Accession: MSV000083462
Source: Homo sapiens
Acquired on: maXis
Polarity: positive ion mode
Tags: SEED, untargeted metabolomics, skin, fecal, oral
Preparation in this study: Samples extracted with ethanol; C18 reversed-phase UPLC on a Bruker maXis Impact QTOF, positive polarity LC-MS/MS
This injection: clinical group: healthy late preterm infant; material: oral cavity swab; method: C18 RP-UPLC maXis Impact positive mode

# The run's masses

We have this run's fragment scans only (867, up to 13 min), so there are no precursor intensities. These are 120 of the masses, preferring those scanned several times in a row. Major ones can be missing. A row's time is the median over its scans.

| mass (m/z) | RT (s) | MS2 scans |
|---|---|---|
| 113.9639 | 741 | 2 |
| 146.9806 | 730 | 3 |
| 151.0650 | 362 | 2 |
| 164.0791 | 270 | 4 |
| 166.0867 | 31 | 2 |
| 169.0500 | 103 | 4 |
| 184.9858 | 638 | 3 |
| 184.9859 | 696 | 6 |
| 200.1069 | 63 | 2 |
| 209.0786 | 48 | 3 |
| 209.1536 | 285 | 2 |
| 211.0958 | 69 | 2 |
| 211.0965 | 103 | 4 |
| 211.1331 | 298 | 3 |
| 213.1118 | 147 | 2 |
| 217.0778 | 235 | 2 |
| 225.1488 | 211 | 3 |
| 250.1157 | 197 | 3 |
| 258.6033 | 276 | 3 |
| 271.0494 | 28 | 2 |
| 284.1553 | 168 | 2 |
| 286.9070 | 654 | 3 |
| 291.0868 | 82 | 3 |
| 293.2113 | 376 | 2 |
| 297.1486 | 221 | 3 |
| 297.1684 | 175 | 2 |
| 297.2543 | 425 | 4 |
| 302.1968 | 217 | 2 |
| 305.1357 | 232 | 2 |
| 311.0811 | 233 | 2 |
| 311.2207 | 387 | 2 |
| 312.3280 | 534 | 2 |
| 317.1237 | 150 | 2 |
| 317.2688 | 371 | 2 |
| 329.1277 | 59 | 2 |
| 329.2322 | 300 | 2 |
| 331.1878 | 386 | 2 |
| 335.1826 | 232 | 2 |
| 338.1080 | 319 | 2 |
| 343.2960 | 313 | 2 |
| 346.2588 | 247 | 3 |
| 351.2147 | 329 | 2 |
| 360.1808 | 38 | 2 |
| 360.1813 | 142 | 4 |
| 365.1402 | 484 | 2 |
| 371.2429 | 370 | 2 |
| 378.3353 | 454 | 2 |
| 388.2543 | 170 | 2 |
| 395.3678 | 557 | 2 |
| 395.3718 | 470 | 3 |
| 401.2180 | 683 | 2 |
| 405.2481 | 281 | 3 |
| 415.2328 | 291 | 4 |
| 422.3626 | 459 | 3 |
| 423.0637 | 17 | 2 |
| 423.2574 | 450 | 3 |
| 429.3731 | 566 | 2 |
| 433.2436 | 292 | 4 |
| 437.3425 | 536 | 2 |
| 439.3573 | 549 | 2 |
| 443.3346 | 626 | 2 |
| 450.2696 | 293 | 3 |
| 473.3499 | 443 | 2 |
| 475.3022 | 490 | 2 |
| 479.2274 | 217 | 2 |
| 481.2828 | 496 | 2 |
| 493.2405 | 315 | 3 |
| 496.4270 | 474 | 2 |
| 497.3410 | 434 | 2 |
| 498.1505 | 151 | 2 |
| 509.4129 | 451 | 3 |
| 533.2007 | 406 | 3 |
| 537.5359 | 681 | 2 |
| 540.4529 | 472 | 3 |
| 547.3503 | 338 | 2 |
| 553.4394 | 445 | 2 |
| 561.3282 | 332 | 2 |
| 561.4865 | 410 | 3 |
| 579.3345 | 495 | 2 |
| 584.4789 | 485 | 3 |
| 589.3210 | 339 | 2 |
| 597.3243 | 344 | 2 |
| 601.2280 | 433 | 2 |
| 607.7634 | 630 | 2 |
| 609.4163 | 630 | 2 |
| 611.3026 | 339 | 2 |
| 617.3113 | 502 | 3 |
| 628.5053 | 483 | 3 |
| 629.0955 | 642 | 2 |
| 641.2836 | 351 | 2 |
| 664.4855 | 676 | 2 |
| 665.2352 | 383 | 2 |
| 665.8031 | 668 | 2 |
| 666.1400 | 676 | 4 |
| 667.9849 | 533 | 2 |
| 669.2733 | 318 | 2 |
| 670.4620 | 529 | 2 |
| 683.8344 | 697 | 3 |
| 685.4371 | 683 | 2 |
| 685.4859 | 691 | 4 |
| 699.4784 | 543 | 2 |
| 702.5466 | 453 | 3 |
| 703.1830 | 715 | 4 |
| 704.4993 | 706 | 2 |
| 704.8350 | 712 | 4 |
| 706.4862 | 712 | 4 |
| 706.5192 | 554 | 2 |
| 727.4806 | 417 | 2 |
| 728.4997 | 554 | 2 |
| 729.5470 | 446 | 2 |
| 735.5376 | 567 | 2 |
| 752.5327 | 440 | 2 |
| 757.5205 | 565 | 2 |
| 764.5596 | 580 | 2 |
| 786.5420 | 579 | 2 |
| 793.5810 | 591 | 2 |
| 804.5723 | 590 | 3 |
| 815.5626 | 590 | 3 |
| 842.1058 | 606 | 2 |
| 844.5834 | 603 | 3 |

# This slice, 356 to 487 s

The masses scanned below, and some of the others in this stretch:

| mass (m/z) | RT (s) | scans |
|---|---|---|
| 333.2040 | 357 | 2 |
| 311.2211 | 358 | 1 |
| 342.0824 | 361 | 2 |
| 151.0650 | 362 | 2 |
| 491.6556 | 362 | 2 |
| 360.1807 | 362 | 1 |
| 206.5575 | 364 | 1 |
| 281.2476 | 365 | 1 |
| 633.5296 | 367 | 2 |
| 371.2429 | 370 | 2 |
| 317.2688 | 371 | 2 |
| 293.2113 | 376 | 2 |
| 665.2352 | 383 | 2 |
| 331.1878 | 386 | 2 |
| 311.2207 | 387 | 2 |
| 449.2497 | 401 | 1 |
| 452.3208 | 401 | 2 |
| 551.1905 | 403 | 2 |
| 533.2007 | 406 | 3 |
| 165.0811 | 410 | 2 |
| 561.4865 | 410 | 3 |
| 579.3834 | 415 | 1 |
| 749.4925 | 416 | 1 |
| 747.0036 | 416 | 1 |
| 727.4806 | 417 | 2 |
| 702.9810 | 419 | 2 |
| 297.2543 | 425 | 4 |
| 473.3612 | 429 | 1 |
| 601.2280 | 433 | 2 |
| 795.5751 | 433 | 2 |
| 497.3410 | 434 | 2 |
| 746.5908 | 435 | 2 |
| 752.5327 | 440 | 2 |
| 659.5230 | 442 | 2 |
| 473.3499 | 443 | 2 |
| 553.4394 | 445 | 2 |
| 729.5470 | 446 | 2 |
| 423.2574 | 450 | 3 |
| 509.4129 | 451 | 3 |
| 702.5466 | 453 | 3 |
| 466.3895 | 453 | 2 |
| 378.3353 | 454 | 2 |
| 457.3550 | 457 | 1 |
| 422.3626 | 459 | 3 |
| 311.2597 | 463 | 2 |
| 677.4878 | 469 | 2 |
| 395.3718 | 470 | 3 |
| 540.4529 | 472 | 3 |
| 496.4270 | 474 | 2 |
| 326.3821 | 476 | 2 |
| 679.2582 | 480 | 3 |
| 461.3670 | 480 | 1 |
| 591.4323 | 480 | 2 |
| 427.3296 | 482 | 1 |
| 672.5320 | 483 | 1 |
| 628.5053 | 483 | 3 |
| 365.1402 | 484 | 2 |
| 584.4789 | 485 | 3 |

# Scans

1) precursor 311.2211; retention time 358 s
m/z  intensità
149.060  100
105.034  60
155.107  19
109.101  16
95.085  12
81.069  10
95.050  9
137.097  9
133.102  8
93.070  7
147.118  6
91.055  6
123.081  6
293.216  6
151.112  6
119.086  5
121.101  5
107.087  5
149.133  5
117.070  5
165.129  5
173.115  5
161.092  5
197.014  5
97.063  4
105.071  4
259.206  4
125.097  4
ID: Ion formula C18H31O4+; adduct and structure open. A better scan would help confirm this. Confidence 0.96.
Peak assignments:
- 155.107 C9H15O2+ (loss of C9H16O2)
- 151.112 C10H15O+ (loss of C8H16O3)
- 149.133 C11H17+ (loss of C7H14O4)
- 149.060 C9H9O2+
- 147.118 C11H15+ (loss of C7H16O4)
- 137.097 C9H13O+ (loss of C9H18O3)
- 133.102 C10H13+ (loss of C8H18O4)
- 123.081 C8H11O+ (loss of C10H20O3)
- 121.101 C9H13+ (loss of C9H18O4)
- 119.086 C9H11+ (loss of C9H20O4)
- 117.070 C9H9+
- 109.101 C8H13+
- 107.087 C8H11+
- 105.071 C8H9+
- 105.034 C7H5O+
- 95.085 C7H11+
- 95.050 C6H7O+
- 93.070 C7H9+
- 91.055 C7H7+
- 81.069 C6H9+

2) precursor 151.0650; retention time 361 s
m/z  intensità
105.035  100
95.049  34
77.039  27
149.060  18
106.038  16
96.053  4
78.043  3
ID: Low-mass fragments fit 95.049 C6H7O+, 77.039 C6H5+.

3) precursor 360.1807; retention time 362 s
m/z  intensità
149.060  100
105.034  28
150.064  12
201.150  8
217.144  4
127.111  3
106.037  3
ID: Tentative composition C20H26NO5+. Confidence 0.53.
Peak assignments:
- 217.144 C11H21O4+ (loss of C9H5NO)
- 201.150 C11H21O3+ (loss of C9H5NO2)
- 149.060 C9H9O2+
- 105.034 C7H5O+

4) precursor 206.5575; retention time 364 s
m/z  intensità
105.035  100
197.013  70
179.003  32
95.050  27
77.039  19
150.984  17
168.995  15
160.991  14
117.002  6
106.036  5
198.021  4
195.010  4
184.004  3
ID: Unknown.

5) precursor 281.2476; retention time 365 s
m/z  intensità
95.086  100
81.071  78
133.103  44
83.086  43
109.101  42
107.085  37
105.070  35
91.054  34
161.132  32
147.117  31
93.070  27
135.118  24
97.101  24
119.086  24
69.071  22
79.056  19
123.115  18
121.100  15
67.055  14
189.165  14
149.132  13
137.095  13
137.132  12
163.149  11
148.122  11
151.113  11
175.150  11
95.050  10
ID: Tentatively the lipid FA 18:1;O (C18H34O3, [M+H-H2O]+). Confidence 0.56.
Peak assignments:
- 163.149 C12H19+ (loss of C6H14O2)
- 147.117 C11H15+
- 137.132 C10H17+ (loss of C8H16O2)
- 135.118 C10H15+ (loss of C8H18O2)
- 119.086 C9H11+
- 109.101 C8H13+ (loss of C10H20O2)
- 107.085 C8H11+ (loss of C10H22O2)
- 105.070 C8H9+
- 97.101 C7H13+ (loss of C11H20O2)
- 95.086 C7H11+ (loss of C11H22O2)
- 93.070 C7H9+ (loss of C11H24O2)
- 91.054 C7H7+
- 83.086 C6H11+ (loss of C12H22O2)
- 81.071 C6H9+
- 69.071 C5H9+
- 67.055 C5H7+

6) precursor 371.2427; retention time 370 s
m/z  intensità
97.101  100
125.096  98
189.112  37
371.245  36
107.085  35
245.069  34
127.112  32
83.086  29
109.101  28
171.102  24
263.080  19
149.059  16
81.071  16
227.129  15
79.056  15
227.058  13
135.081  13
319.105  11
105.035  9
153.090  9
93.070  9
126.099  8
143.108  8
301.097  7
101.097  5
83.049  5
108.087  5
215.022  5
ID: Tentative composition C20H35O6+. This ion alone may not settle the call. Confidence 0.76.
Peak assignments:
- 371.245 C20H35O6+ precursor
- 227.129 C12H19O4+ (loss of C8H16O2)
- 189.112 C9H17O4+ (loss of C11H18O2)
- 171.102 C9H15O3+
- 153.090 C9H13O2+
- 149.059 C9H9O2+
- 143.108 C8H15O2+
- 135.081 C9H11O+
- 127.112 C8H15O+
- 125.096 C8H13O+
- 109.101 C8H13+
- 107.085 C8H11+
- 105.035 C7H5O+
- 101.097 C6H13O+
- 97.101 C7H13+
- 93.070 C7H9+
- 83.086 C6H11+
- 83.049 C5H7O+
- 81.071 C6H9+

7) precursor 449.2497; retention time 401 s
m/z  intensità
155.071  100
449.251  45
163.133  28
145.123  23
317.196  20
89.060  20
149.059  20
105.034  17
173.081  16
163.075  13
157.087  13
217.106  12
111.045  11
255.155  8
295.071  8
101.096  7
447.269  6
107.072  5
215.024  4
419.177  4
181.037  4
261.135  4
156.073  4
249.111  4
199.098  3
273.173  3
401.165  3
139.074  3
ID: Low-mass fragments fit 163.133 C8H19O3+, 155.071 C8H11O3+, 145.123 C8H17O2+, 111.045 C6H7O2+, 89.060 C4H9O2+. Tentative formulas, best first: C20H37N2O9+, score 0.24.

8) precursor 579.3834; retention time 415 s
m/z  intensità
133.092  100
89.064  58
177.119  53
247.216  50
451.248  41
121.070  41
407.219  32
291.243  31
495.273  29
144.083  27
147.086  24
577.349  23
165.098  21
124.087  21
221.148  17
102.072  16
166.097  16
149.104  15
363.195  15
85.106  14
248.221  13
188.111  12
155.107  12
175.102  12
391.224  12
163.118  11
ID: Low-mass fragments fit 166.097 C8H12N3O+, 124.087 C6H10N3+.

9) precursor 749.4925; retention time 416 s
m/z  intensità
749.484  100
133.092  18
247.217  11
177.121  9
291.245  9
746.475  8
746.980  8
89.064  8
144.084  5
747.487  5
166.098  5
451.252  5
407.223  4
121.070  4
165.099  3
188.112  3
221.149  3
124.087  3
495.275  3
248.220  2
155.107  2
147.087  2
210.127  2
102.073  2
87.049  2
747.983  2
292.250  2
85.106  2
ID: Low-mass fragments fit 155.107 C9H15O2+, 124.087 C6H10N3+.

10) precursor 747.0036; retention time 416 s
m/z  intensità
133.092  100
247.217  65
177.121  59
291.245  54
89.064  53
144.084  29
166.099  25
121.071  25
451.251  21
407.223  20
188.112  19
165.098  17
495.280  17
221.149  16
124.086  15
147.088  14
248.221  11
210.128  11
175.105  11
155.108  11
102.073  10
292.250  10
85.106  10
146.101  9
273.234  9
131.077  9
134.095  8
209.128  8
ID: Low-mass fragments fit 155.108 C9H15O2+, 124.086 C6H10N3+.

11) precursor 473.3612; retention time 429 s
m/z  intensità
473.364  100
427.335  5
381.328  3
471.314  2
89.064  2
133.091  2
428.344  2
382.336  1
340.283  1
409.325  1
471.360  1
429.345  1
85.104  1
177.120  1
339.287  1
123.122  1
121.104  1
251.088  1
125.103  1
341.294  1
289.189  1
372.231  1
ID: Tentative composition C30H49O4+. A better scan would help confirm this.

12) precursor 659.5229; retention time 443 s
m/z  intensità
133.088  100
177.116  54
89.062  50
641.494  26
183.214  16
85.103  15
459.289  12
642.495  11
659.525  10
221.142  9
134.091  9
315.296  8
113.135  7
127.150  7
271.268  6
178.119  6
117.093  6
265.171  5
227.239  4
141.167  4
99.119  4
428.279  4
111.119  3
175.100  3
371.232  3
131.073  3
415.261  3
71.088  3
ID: Tentative composition C39H72NaO6+. The call may need more than this one scan. Some main peaks are unassigned, so the spectrum may be mixed.

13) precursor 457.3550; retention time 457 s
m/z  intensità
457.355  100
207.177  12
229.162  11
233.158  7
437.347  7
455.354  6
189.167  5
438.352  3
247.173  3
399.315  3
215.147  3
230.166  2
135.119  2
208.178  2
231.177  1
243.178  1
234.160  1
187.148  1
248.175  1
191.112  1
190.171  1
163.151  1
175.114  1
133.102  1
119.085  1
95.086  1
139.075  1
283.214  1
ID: Low-mass fragments fit 133.102 C10H13+, 119.085 C9H11+, 95.086 C7H11+.

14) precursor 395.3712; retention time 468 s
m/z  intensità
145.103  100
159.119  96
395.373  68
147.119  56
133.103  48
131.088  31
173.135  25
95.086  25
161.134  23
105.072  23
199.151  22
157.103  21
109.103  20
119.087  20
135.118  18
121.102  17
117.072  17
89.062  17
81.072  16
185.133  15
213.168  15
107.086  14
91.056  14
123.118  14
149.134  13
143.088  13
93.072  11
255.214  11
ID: Low-mass fragments fit 107.086 C8H11+, 95.086 C7H11+.

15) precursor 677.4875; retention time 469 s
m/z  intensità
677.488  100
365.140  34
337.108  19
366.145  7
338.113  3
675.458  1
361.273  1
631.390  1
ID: Tentative formulas, best first: C35H70N2O8P+, score 0.47.

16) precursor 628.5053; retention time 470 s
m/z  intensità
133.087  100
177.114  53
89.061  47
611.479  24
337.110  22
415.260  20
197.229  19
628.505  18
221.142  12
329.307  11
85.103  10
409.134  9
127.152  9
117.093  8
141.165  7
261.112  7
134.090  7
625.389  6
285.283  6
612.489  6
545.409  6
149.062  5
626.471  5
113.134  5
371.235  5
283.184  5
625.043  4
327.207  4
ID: Neutral losses: NH3 to 611.479. Low-mass fragments fit 141.165 C10H21+.

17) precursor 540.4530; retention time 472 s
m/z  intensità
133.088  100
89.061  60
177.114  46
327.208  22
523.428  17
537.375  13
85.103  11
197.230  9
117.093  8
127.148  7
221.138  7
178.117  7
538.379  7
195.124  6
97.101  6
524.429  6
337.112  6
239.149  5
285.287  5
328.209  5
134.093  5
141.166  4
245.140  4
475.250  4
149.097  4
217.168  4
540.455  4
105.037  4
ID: Neutral losses: NH3 to 523.428. Low-mass fragments fit 127.148 C9H19+, 97.101 C7H13+.

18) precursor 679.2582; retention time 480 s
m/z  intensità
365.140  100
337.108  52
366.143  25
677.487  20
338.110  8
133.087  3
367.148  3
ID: Tentative formulas, best first: C33H43O15+, score 0.31.

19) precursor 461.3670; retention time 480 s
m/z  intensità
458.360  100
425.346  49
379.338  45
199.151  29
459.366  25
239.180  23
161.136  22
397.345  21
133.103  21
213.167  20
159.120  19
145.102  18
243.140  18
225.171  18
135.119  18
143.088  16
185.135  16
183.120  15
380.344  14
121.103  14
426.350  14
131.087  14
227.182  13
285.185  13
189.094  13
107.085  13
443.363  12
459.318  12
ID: Neutral losses: 2 H2O to 425.346. Low-mass fragments fit 107.085 C8H11+.

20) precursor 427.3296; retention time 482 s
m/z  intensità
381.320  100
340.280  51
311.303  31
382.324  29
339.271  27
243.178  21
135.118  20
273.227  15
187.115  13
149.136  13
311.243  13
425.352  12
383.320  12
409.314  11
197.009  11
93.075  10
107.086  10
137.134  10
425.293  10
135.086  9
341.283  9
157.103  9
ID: Low-mass fragments fit 135.118 C10H15+, 107.086 C8H11+.

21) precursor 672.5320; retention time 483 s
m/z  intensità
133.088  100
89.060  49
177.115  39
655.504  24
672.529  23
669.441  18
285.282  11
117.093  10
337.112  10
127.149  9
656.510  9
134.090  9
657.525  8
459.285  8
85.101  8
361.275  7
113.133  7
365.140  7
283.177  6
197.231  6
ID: Neutral losses: NH3 to 655.504. Low-mass fragments fit 113.133 C8H17+, 89.060 C4H9O2+, 85.101 C6H13+.

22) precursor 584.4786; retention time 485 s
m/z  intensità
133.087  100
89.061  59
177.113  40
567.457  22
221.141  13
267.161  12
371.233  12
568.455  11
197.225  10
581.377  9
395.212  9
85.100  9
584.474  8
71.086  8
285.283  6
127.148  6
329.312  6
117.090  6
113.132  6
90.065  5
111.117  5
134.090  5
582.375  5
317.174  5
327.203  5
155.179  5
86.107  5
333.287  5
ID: Low-mass fragments fit 127.148 C9H19+, 113.132 C8H17+, 111.117 C8H15+, 71.086 C5H11+.

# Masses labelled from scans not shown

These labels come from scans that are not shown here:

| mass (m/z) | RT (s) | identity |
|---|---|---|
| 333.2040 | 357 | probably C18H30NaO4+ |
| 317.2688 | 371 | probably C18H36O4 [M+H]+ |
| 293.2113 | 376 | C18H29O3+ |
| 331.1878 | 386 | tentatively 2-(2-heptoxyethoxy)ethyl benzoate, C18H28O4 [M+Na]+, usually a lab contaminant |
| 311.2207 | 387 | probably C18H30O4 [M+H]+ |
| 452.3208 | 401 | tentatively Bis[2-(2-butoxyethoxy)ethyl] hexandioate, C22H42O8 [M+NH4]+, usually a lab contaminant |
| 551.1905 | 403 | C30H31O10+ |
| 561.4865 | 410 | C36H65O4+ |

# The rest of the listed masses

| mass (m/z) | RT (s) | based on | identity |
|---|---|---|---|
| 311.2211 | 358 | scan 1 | probably C18H31O4+ |
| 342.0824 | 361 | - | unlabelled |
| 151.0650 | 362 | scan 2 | unlabelled |
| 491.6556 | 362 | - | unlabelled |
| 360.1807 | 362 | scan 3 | tentatively C20H26NO5+ |
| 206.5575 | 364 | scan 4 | unlabelled |
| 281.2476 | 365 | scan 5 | tentatively FA 18:1;O, C18H34O3 [M+H-H2O]+ |
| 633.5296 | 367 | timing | probably [2M+H]+ of the molecule that gives 317.2688 (C18H36O4) |
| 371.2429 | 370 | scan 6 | tentatively C20H35O6+ |
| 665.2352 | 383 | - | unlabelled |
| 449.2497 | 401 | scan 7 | unlabelled |
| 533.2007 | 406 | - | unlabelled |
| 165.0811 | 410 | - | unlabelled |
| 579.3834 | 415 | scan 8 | unlabelled |
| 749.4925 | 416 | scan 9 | unlabelled |
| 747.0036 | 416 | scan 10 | unlabelled |
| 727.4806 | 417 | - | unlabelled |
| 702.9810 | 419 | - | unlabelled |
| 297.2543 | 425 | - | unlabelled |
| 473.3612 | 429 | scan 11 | tentatively C30H49O4+ |
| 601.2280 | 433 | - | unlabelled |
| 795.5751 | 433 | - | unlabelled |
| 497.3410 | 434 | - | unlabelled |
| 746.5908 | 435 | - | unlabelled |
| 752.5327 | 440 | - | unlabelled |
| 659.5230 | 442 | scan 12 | tentatively C39H72NaO6+ (the spectrum may be mixed) |
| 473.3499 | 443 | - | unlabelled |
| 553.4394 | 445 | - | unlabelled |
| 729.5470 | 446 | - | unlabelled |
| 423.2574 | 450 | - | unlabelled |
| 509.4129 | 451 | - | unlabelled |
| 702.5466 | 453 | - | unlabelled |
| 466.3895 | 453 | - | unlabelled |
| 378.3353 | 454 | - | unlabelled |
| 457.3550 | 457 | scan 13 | unlabelled |
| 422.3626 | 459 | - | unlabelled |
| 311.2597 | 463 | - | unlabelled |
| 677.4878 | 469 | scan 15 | unlabelled |
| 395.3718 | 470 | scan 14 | unlabelled |
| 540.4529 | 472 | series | probably an ethoxylated polymer, in a series 44.026 Da apart in neutral mass |
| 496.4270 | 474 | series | probably an ethoxylated polymer, in a series 44.026 Da apart in neutral mass |
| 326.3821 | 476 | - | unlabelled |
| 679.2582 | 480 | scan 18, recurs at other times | unlabelled (perhaps background, or a peak's tail) |
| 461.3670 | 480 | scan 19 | unlabelled |
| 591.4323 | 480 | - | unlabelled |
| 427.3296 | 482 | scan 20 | unlabelled |
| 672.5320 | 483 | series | probably an ethoxylated polymer, in a series 44.026 Da apart in neutral mass |
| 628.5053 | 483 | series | probably an ethoxylated polymer, in a series 44.026 Da apart in neutral mass |
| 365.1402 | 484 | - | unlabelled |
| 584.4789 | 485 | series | probably an ethoxylated polymer, in a series 44.026 Da apart in neutral mass |

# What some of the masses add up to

- At 371 s, 2 masses probably come from one molecule, C18H36O4: 317.2688 [M+H]+ and 633.5296 [2M+H]+.